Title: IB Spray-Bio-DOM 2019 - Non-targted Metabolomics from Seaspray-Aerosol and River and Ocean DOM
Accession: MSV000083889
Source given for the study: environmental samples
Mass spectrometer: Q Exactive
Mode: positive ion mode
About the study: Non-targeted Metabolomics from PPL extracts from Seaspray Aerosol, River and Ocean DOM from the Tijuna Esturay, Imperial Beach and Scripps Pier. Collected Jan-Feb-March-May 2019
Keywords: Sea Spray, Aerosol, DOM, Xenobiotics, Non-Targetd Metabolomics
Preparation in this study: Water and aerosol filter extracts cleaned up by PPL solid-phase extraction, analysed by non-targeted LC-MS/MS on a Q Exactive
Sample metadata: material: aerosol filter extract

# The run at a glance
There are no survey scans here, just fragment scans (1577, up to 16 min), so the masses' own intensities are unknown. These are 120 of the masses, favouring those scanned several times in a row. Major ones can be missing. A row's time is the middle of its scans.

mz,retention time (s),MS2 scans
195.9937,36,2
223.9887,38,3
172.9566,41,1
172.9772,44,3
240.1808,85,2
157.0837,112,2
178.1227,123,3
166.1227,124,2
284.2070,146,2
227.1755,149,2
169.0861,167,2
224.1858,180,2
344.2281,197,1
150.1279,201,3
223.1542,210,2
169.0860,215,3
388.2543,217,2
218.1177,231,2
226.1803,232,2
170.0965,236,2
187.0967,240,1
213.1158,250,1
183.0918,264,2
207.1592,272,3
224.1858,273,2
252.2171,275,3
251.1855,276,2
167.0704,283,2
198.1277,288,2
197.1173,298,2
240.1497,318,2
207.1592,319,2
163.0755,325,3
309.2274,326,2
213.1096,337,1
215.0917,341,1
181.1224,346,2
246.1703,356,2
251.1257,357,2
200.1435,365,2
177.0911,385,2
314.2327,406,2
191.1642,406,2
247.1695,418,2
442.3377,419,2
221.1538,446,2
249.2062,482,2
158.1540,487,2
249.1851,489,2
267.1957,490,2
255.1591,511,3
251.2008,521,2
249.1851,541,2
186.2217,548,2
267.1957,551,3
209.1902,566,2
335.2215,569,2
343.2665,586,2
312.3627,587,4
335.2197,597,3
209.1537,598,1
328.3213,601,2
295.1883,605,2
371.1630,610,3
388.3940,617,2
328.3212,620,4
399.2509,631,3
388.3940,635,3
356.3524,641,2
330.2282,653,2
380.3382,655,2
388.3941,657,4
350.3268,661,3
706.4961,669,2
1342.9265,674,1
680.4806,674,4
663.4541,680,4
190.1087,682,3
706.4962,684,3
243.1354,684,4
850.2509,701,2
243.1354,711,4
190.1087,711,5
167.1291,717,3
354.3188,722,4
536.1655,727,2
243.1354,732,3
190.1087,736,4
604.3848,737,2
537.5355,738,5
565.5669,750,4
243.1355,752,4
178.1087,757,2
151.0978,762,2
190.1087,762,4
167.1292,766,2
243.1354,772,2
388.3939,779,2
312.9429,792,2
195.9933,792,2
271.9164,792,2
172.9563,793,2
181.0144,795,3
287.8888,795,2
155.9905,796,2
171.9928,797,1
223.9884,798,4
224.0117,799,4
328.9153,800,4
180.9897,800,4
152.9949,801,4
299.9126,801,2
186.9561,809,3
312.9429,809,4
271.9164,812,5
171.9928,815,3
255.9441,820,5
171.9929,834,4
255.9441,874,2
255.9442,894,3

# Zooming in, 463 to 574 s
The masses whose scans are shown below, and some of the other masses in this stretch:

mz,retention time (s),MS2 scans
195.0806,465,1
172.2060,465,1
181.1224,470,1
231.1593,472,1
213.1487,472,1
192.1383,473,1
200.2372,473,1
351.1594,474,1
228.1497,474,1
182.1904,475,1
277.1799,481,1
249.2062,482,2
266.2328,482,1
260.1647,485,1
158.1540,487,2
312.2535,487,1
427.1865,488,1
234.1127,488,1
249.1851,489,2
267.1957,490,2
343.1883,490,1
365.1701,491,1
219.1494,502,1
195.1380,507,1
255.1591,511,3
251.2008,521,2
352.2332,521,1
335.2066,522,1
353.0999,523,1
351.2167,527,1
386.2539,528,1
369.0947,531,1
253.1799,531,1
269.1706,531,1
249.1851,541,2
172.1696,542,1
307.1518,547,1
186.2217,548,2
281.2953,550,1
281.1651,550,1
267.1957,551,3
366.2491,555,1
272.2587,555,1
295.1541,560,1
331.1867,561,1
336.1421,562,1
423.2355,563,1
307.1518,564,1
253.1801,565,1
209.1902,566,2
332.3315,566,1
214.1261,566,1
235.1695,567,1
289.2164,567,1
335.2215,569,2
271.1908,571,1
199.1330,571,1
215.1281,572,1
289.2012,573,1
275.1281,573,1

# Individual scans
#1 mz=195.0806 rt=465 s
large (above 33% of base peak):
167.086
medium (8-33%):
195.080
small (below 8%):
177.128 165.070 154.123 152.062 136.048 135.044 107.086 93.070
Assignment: The ion is C14H11O+.
Peak assignments:
- 165.070: C13H9+
- 167.086: C13H11+
- 195.080: C14H11O+ precursor

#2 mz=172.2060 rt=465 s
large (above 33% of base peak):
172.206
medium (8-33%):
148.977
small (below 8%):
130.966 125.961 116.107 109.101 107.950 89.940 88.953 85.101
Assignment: Best ion formula, uncertain: C11H26N+.

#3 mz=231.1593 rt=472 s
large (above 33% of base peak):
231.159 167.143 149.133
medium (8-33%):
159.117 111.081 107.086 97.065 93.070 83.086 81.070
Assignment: Neutral formula C12H22O4 ([M+H]+); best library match Dodecanedioic acid, SMILES O=C(O)CCCCCCCCCCC(=O)O. The spectrum does not place double bonds or branches.
Peak assignments:
- 81.070: C6H9+
- 83.086: C6H11+
- 93.070: C7H9+
- 97.065: C6H9O+
- 107.086: C8H11+
- 111.081: C7H11O+
- 149.133: C11H17+
- 159.117: C12H15+
- 167.143: C11H19O+
- 231.159: C12H23O4+ precursor

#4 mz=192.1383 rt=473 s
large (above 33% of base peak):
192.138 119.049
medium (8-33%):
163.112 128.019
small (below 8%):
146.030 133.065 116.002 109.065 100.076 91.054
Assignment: The ion is C12H18NO+.
Peak assignments:
- 100.076: C5H10NO+
- 119.049: C8H7O+
- 163.112: C11H15O+
- 192.138: C12H18NO+ precursor

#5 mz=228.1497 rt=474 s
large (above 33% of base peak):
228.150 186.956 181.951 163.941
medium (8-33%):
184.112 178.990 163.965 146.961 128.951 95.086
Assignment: Small ions: 95.086 C7H11+. Formula: undetermined. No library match.

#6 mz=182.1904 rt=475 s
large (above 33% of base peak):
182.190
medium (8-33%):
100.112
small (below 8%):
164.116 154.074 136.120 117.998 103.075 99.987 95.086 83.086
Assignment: Tentative formulas, best first: C12H24N+ 0.75. Top candidate: [M+H]+ of C12H23N. If C12H24N+: assigned ions: 100.112 C6H14N+, 95.086 C7H11+, 83.086 C6H11+. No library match.

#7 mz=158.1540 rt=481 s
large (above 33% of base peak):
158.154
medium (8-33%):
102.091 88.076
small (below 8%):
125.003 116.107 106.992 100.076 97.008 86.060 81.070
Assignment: Ion C9H20NO+, likely [M+H]+ of C9H19NO; structure open.
Peak assignments:
- 81.070: C6H9+
- 88.076: C4H10NO+
- 100.076: C5H10NO+
- 102.091: C5H12NO+
- 116.107: C6H14NO+
- 158.154: C9H20NO+ precursor

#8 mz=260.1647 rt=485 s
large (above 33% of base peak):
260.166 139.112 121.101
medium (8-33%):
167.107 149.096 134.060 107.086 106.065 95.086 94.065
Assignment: The ion is C16H22NO2+.
Peak assignments:
- 94.065: C6H8N+
- 95.086: C7H11+
- 106.065: C7H8N+
- 107.086: C8H11+
- 121.101: C9H13+
- 134.060: C8H8NO+
- 139.112: C9H15O+
- 149.096: C10H13O+
- 167.107: C10H15O2+
- 260.166: C16H22NO2+ precursor

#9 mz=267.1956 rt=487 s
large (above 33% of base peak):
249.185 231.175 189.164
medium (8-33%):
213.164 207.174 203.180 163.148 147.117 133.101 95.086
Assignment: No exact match. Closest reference: 12,15-dihydroxy-7-methyl-8-oxabicyclo[11.3.0]hexadeca-2,10-dien-9-one, CC1CCCC=CC2CC(O)CC2C(O)C=CC(=O)O1 ([M+H-H2O]+ 263.1642), shifted by +4.0313 (+H4). Ion formula C16H27O3+. Suggests four more hydrogens. Treat the relationship as a lead only.
Peak assignments:
- 95.086: C7H11+
- 133.101: C10H13+
- 147.117: C11H15+
- 163.148: C12H19+
- 189.164: C14H21+
- 203.180: C15H23+
- 207.174: C14H23O+
- 213.164: C16H21+
- 231.175: C16H23O+
- 249.185: C16H25O2+

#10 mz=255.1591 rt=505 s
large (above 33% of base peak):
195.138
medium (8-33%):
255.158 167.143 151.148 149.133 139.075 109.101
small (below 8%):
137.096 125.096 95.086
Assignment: The ion is C14H23O4+.
Peak assignments:
- 95.086: C7H11+
- 109.101: C8H13+
- 125.096: C8H13O+
- 137.096: C9H13O+
- 139.075: C8H11O2+
- 149.133: C11H17+
- 151.148: C11H19+
- 167.143: C11H19O+
- 195.138: C12H19O2+
- 255.158: C14H23O4+ precursor

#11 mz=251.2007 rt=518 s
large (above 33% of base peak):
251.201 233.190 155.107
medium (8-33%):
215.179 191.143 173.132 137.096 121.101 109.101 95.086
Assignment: The ion is C16H27O2+.
Peak assignments:
- 95.086: C7H11+
- 109.101: C8H13+
- 121.101: C9H13+
- 137.096: C9H13O+
- 155.107: C9H15O2+
- 173.132: C13H17+
- 191.143: C13H19O+
- 215.179: C16H23+
- 233.190: C16H25O+
- 251.201: C16H27O2+ precursor

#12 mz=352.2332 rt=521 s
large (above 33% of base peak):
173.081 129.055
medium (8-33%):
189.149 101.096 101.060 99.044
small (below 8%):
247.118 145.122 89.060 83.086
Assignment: Ion C16H34NO7+, likely [M+NH4]+ of C16H30O7; structure open.
Candidates for C16H30O7 [M+NH4]+, with the chance of each:
- CCCCOCCOCCOCCOC(=O)CCCC(=O)OC (in silico): 18%
- none of these: 82%
Peak assignments:
- 99.044: C5H7O2+
- 101.060: C5H9O2+
- 101.096: C6H13O+
- 129.055: C6H9O3+
- 173.081: C8H13O4+
- 189.149: C10H21O3+

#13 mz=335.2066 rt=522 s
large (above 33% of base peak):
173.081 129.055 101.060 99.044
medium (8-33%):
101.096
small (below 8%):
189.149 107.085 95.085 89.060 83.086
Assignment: Elutes with scan 12, and the two masses fit one molecule, C16H30O7, as [M+NH4]+ there and [M+H]+ here. The ion is then C16H31O7+.
Candidates for C16H30O7 [M+H]+, with the chance of each:
- CCCCOCCOCCOCCOC(=O)CCCC(=O)OC (in silico): 15%
- none of these: 85%
Peak assignments:
- 89.060: C4H9O2+
- 99.044: C5H7O2+
- 101.060: C5H9O2+
- 101.096: C6H13O+
- 129.055: C6H9O3+
- 173.081: C8H13O4+
- 189.149: C10H21O3+

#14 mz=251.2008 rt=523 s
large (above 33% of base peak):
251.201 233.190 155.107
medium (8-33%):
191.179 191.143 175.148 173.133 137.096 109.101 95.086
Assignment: The ion is C16H27O2+.
Peak assignments:
- 95.086: C7H11+
- 109.101: C8H13+
- 137.096: C9H13O+
- 155.107: C9H15O2+
- 173.133: C13H17+
- 175.148: C13H19+
- 191.143: C13H19O+
- 191.179: C14H23+
- 233.190: C16H25O+
- 251.201: C16H27O2+ precursor

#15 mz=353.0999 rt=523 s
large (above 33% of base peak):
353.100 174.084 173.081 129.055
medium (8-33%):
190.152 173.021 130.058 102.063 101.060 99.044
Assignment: Small ions: 173.081 C8H13O4+, 129.055 C6H9O3+, 101.060 C5H9O2+, 99.044 C5H7O2+. Formula: undetermined. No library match.

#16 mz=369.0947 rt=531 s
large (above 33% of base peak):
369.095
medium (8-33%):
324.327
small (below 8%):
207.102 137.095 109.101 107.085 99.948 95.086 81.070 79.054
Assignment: Ion C18H18NaO7+, likely [M+Na]+ of C18H18O7; structure open. This ion alone may not settle the call.
Peak assignments:
- 79.054: C6H7+
- 81.070: C6H9+
- 95.086: C7H11+
- 107.085: C8H11+
- 109.101: C8H13+
- 207.102: C12H15O3+
- 369.095: C18H18NaO7+ precursor

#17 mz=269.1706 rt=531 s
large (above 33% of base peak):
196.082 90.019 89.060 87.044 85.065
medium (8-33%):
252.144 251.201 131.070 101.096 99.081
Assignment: Ion C10H25N2O6+, likely [M+NH4]+ of C10H21NO6; structure open.
Peak assignments:
- 85.065: C5H9O+
- 87.044: C4H7O2+
- 89.060: C4H9O2+
- 90.019: C2H4NO3+
- 99.081: C6H11O+
- 101.096: C6H13O+
- 131.070: C6H11O3+
- 196.082: C6H14NO6+
- 252.144: C10H22NO6+

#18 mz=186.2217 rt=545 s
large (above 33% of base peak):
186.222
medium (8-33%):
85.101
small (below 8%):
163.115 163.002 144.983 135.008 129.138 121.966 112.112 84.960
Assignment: The ion is C12H28N+.
Peak assignments:
- 85.101: C6H13+
- 186.222: C12H28N+ precursor

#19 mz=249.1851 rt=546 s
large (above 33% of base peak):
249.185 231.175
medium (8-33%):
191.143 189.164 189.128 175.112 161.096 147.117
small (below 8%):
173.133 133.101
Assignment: The ion is C16H25O2+.
Peak assignments:
- 133.101: C10H13+
- 147.117: C11H15+
- 161.096: C11H13O+
- 173.133: C13H17+
- 175.112: C12H15O+
- 189.128: C13H17O+
- 189.164: C14H21+
- 191.143: C13H19O+
- 231.175: C16H23O+
- 249.185: C16H25O2+ precursor

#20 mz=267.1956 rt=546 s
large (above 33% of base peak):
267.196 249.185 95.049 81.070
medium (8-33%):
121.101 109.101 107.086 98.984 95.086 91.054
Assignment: The ion is C16H27O3+.
Peak assignments:
- 81.070: C6H9+
- 91.054: C7H7+
- 95.049: C6H7O+
- 95.086: C7H11+
- 107.086: C8H11+
- 109.101: C8H13+
- 121.101: C9H13+
- 249.185: C16H25O2+
- 267.196: C16H27O3+ precursor

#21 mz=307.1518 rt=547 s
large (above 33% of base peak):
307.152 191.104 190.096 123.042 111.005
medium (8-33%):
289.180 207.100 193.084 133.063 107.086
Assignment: Ion C15H24NaO5+, likely [M+Na]+ of C15H24O5; structure open.
Peak assignments:
- 107.086: C8H11+
- 111.005: C3H4NaO3+
- 123.042: C5H8NaO2+
- 133.063: C7H10NaO+
- 191.104: C10H16NaO2+
- 193.084: C9H14NaO3+
- 207.100: C10H16NaO3+
- 307.152: C15H24NaO5+ precursor

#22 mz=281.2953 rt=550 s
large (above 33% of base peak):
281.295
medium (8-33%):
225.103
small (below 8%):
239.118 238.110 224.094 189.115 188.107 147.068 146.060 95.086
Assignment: Small ions: 95.086 C7H11+. Formula: undetermined. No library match.

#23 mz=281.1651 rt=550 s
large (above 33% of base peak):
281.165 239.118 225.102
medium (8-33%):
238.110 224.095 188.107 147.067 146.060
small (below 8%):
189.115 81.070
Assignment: Best ion formula, uncertain: C18H21N2O+.
Peak assignments:
- 81.070: C6H9+
- 146.060: C9H8NO+
- 147.067: C9H9NO+•
- 188.107: C12H14NO+
- 189.115: C12H15NO+•
- 224.095: C14H12N2O+•
- 225.102: C14H13N2O+
- 238.110: C15H14N2O+•
- 239.118: C15H15N2O+
- 281.165: C18H21N2O+ precursor

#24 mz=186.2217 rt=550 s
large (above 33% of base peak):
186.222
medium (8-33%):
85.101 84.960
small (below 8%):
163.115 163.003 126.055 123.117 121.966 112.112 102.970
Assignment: The ion is C12H28N+. This scan alone may not settle the call.

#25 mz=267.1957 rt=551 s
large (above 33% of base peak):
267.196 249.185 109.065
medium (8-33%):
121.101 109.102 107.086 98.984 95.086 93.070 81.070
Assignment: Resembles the [M+H-2H2O]+ spectrum of FA 18:2;O3 (m/z 293.2111); the precursor differs by -C2H2. Ion formula C16H27O3+. Treat the relationship as a lead only.
Peak assignments:
- 81.070: C6H9+
- 93.070: C7H9+
- 95.086: C7H11+
- 107.086: C8H11+
- 109.065: C7H9O+
- 109.102: C8H13+
- 121.101: C9H13+
- 249.185: C16H25O2+
- 267.196: C16H27O3+ precursor

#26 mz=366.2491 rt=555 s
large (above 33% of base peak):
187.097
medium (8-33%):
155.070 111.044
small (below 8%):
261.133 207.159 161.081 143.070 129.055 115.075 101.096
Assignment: Ion C17H36NO7+, likely [M+NH4]+ of C17H32O7; structure open.
Candidates for C17H32O7 [M+NH4]+, with the chance of each:
- CCCCOCCOCCOCCOC(=O)CCCCC(=O)OC (in silico): 15%
- none of these: 85%
Peak assignments:
- 101.096: C6H13O+
- 111.044: C6H7O2+
- 115.075: C6H11O2+
- 129.055: C6H9O3+
- 143.070: C7H11O3+
- 155.070: C8H11O3+
- 161.081: C7H13O4+
- 187.097: C9H15O4+
- 207.159: C10H23O4+

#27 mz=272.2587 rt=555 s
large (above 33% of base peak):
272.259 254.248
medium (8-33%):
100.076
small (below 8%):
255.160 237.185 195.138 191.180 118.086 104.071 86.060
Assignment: Ion C16H34NO2+, likely [M+H]+ of C16H33NO2; structure open.
Candidates for C16H33NO2 [M+H]+, with the chance of each:
- CCCCCCCCCCCCN1CCOC(O)C1 (in silico): 11%
- none of these: 89%
Peak assignments:
- 86.060: C4H8NO+
- 100.076: C5H10NO+
- 254.248: C16H32NO+
- 272.259: C16H34NO2+ precursor

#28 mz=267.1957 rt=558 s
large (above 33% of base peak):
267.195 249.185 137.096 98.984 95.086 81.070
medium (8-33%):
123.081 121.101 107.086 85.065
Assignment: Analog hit: 6-Oxocativic acid | CC1=CC(=O)C2C(C)(C)CCCC2(C)C1CCC(C)CC(=O)O | [M+H]+ | delta -54.0470 | -C4H6. So [M+H]+ of C16H26O3. The formula is firmer than the structure.
Peak assignments:
- 81.070: C6H9+
- 85.065: C5H9O+
- 95.086: C7H11+
- 107.086: C8H11+
- 121.101: C9H13+
- 123.081: C8H11O+
- 137.096: C9H13O+
- 249.185: C16H25O2+
- 267.195: C16H27O3+ precursor

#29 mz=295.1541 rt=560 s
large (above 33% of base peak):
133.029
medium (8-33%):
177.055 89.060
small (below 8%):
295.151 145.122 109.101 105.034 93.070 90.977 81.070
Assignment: Ion C16H23O5+, likely [M+H]+ of C16H22O5; structure open.
Candidates for C16H22O5 [M+H]+, with the chance of each:
- CCCCOCCOCCOC(=O)c1ccccc1C=O (in silico): 20%
- none of these: 80%
Peak assignments:
- 89.060: C4H9O2+
- 133.029: C8H5O2+
- 145.122: C8H17O2+
- 177.055: C10H9O3+
- 295.151: C16H23O5+ precursor

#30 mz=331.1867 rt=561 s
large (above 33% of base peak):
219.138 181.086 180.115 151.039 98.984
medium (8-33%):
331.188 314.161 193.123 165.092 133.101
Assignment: Ion C15H27N2O6+, likely [M+NH4]+ of C15H23NO6; structure open. This ion alone may not settle the call.
Peak assignments:
- 133.101: C10H13+
- 151.039: C8H7O3+
- 165.092: C10H13O2+
- 180.115: C11H16O2+•
- 181.086: C10H13O3+
- 193.123: C12H17O2+
- 219.138: C14H19O2+
- 314.161: C15H24NO6+
- 331.188: C15H27N2O6+ precursor

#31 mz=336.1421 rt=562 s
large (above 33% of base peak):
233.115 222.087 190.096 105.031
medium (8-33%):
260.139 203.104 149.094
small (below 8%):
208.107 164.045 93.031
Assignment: Appears at about the same time as scan 30, and the two masses fit one molecule, C15H23NO6, as [M+NH4]+ there and [M+Na]+ here. That would make the ion C15H23NNaO6+.
Peak assignments:
- 93.031: C4H6NaO+
- 105.031: C5H6NaO+
- 149.094: C8H14NaO+
- 203.104: C11H16NaO2+
- 233.115: C12H18NaO3+
- 260.139: C14H21NaO3+•

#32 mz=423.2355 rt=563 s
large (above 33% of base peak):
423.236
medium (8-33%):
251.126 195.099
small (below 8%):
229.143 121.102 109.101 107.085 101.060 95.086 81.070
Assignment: Best ion formula, uncertain: C21H36NaO7+.
Peak assignments:
- 81.070: C6H9+
- 95.086: C7H11+
- 101.060: C5H9O2+
- 107.085: C8H11+
- 109.101: C8H13+
- 121.102: C9H13+
- 195.099: C9H16NaO3+
- 229.143: C12H21O4+
- 251.126: C12H20NaO4+
- 423.236: C21H36NaO7+ precursor

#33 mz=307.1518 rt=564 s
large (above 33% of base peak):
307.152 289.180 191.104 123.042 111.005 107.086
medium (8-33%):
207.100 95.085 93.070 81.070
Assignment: Ion C15H24NaO5+, likely [M+Na]+ of C15H24O5; structure open.
Peak assignments:
- 81.070: C6H9+
- 93.070: C7H9+
- 95.085: C7H11+
- 107.086: C8H11+
- 111.005: C3H4NaO3+
- 123.042: C5H8NaO2+
- 191.104: C10H16NaO2+
- 207.100: C10H16NaO3+
- 307.152: C15H24NaO5+ precursor

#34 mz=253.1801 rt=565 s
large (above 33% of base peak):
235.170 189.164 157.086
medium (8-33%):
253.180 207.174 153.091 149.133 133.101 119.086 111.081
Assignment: The ion is C15H25O3+.
Peak assignments:
- 111.081: C7H11O+
- 119.086: C9H11+
- 133.101: C10H13+
- 149.133: C11H17+
- 153.091: C9H13O2+
- 157.086: C8H13O3+
- 189.164: C14H21+
- 207.174: C14H23O+
- 235.170: C15H23O2+
- 253.180: C15H25O3+ precursor

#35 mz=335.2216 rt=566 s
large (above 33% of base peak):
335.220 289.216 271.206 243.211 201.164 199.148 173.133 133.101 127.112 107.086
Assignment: The ion is C20H31O4+.
Peak assignments:
- 107.086: C8H11+
- 127.112: C8H15O+
- 133.101: C10H13+
- 173.133: C13H17+
- 199.148: C15H19+
- 201.164: C15H21+
- 243.211: C18H27+
- 271.206: C19H27O+
- 289.216: C19H29O2+
- 335.220: C20H31O4+ precursor

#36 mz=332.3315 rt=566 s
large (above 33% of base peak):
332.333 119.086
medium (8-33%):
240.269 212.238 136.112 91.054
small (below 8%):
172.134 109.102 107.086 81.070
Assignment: The ion is C23H42N+. Likely class: Benzene and substituted derivatives.
Peak assignments:
- 91.054: C7H7+
- 109.102: C8H13+
- 119.086: C9H11+
- 136.112: C9H14N+
- 212.238: C14H30N+
- 240.269: C16H34N+
- 332.333: C23H42N+ precursor

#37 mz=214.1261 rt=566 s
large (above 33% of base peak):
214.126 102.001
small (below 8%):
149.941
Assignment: Octhilinone, CCCCCCCCn1sccc1=O; C11H19NOS, [M+H]+. No standard was run.
Candidates for C11H19NOS [M+H]+, with the chance of each:
- Octhilinone, CCCCCCCCn1sccc1=O: 93%
- 2-octoxy-1,3-thiazole, CCCCCCCCOc1nccs1: 3%
- none of these: 4%
Peak assignments:
- 102.001: C3H4NOS+
- 214.126: C11H20NOS+ precursor

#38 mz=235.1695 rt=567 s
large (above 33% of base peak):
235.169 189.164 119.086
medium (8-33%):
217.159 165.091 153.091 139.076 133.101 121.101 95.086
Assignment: The ion is C15H23O2+.
Peak assignments:
- 95.086: C7H11+
- 119.086: C9H11+
- 121.101: C9H13+
- 133.101: C10H13+
- 139.076: C8H11O2+
- 153.091: C9H13O2+
- 165.091: C10H13O2+
- 189.164: C14H21+
- 217.159: C15H21O+
- 235.169: C15H23O2+ precursor

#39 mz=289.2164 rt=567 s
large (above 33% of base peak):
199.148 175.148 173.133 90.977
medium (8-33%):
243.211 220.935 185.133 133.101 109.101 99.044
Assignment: The ion is C19H29O2+.
Peak assignments:
- 99.044: C5H7O2+
- 109.101: C8H13+
- 133.101: C10H13+
- 173.133: C13H17+
- 175.148: C13H19+
- 185.133: C14H17+
- 199.148: C15H19+
- 243.211: C18H27+

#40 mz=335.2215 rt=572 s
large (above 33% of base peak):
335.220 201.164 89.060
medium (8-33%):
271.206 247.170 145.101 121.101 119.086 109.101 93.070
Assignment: The ion is C20H31O4+.
Peak assignments:
- 93.070: C7H9+
- 109.101: C8H13+
- 119.086: C9H11+
- 121.101: C9H13+
- 145.101: C11H13+
- 201.164: C15H21+
- 247.170: C16H23O2+
- 271.206: C19H27O+
- 335.220: C20H31O4+ precursor

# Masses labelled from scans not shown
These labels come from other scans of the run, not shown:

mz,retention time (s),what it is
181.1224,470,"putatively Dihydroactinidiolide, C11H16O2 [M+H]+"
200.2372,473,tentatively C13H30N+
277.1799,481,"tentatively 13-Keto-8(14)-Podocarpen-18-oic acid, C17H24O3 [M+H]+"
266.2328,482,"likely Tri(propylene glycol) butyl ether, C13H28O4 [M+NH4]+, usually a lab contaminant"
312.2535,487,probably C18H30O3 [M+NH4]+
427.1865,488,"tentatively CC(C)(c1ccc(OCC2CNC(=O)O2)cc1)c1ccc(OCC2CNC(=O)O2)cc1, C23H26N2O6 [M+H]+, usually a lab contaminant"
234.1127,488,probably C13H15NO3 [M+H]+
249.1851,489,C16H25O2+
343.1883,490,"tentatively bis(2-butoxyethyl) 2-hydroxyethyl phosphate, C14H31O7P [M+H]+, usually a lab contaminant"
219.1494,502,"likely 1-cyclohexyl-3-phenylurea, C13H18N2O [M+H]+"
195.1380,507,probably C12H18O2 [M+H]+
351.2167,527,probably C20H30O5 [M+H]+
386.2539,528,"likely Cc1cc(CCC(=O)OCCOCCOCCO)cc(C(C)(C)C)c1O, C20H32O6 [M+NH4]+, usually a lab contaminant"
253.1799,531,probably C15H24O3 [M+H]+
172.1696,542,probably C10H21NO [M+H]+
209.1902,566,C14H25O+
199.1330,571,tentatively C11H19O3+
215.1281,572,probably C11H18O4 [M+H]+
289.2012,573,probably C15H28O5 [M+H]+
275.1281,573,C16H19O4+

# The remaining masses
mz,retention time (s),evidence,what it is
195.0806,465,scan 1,C14H11O+
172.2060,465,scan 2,tentatively C11H26N+
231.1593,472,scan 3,"putatively Dodecanedioic acid or an isomer, C12H22O4 [M+H]+"
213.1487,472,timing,probably [M+H-H2O]+ of the molecule that gives 231.1593 (putatively Dodecanedioic acid or an isomer)
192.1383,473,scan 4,C12H18NO+
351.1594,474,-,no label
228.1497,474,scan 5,no label
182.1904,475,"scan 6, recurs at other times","no label (perhaps background, or a peak's tail)"
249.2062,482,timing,"probably [M+H]+ of the molecule that gives 266.2328 (likely Tri(propylene glycol) butyl ether), usually a lab contaminant"
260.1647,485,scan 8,C16H22NO2+
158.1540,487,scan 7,probably C9H19NO [M+H]+
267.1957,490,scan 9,C16H27O3+
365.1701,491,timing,"probably [M+Na]+ of the molecule that gives 343.1883 (tentatively bis(2-butoxyethyl) 2-hydroxyethyl phosphate), usually a lab contaminant"
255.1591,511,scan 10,C14H23O4+
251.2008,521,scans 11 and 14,C16H27O2+
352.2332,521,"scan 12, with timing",probably [M+NH4]+ of the molecule that gives 335.2066 (C16H30O7)
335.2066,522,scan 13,probably C16H30O7 [M+H]+
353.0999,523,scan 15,no label
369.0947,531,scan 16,probably C18H18O7 [M+Na]+
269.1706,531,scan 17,probably C10H21NO6 [M+NH4]+
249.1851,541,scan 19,C16H25O2+
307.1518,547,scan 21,probably C15H24O5 [M+Na]+
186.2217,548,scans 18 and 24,C12H28N+
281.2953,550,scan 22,no label
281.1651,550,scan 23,tentatively C18H21N2O+
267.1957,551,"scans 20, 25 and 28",probably C16H26O3 [M+H]+
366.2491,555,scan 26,probably C17H32O7 [M+NH4]+
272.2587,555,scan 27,probably C16H33NO2 [M+H]+
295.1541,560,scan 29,probably C16H22O5 [M+H]+
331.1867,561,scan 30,probably C15H23NO6 [M+NH4]+
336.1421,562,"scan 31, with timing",probably [M+Na]+ of the molecule that gives 331.1867 (C15H23NO6)
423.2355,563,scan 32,tentatively C21H36NaO7+
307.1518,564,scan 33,probably C15H24O5 [M+Na]+
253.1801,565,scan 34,C15H25O3+
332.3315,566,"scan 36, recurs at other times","C23H42N+ (perhaps background, or a peak's tail)"
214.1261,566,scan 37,"Octhilinone, C11H19NOS [M+H]+, usually a lab contaminant"
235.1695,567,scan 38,C15H23O2+
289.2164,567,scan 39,C19H29O2+
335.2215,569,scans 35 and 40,C20H31O4+
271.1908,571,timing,probably [M+H-H2O]+ of the molecule that gives 289.2012 (C15H28O5)

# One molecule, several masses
- At 472 s, 2 masses probably come from one molecule, putatively Dodecanedioic acid or an isomer (C12H22O4): 231.1593 [M+H]+ and 213.1487 [M+H-H2O]+.
- At 482 s, 2 masses probably come from one molecule, likely Tri(propylene glycol) butyl ether (C13H28O4), usually a lab contaminant: 266.2328 [M+NH4]+ and 249.2062 [M+H]+.
- At 490 s, 2 masses probably come from one molecule, tentatively bis(2-butoxyethyl) 2-hydroxyethyl phosphate (C14H31O7P), usually a lab contaminant: 343.1883 [M+H]+ and 365.1701 [M+Na]+.
- At 522 s, 2 masses probably come from one molecule, C16H30O7: 335.2066 [M+H]+ and 352.2332 [M+NH4]+.
- At 561 s, 2 masses probably come from one molecule, C15H23NO6: 331.1867 [M+NH4]+ and 336.1421 [M+Na]+.
- At 573 s, 2 masses probably come from one molecule, C15H28O5: 289.2012 [M+H]+ and 271.1908 [M+H-H2O]+.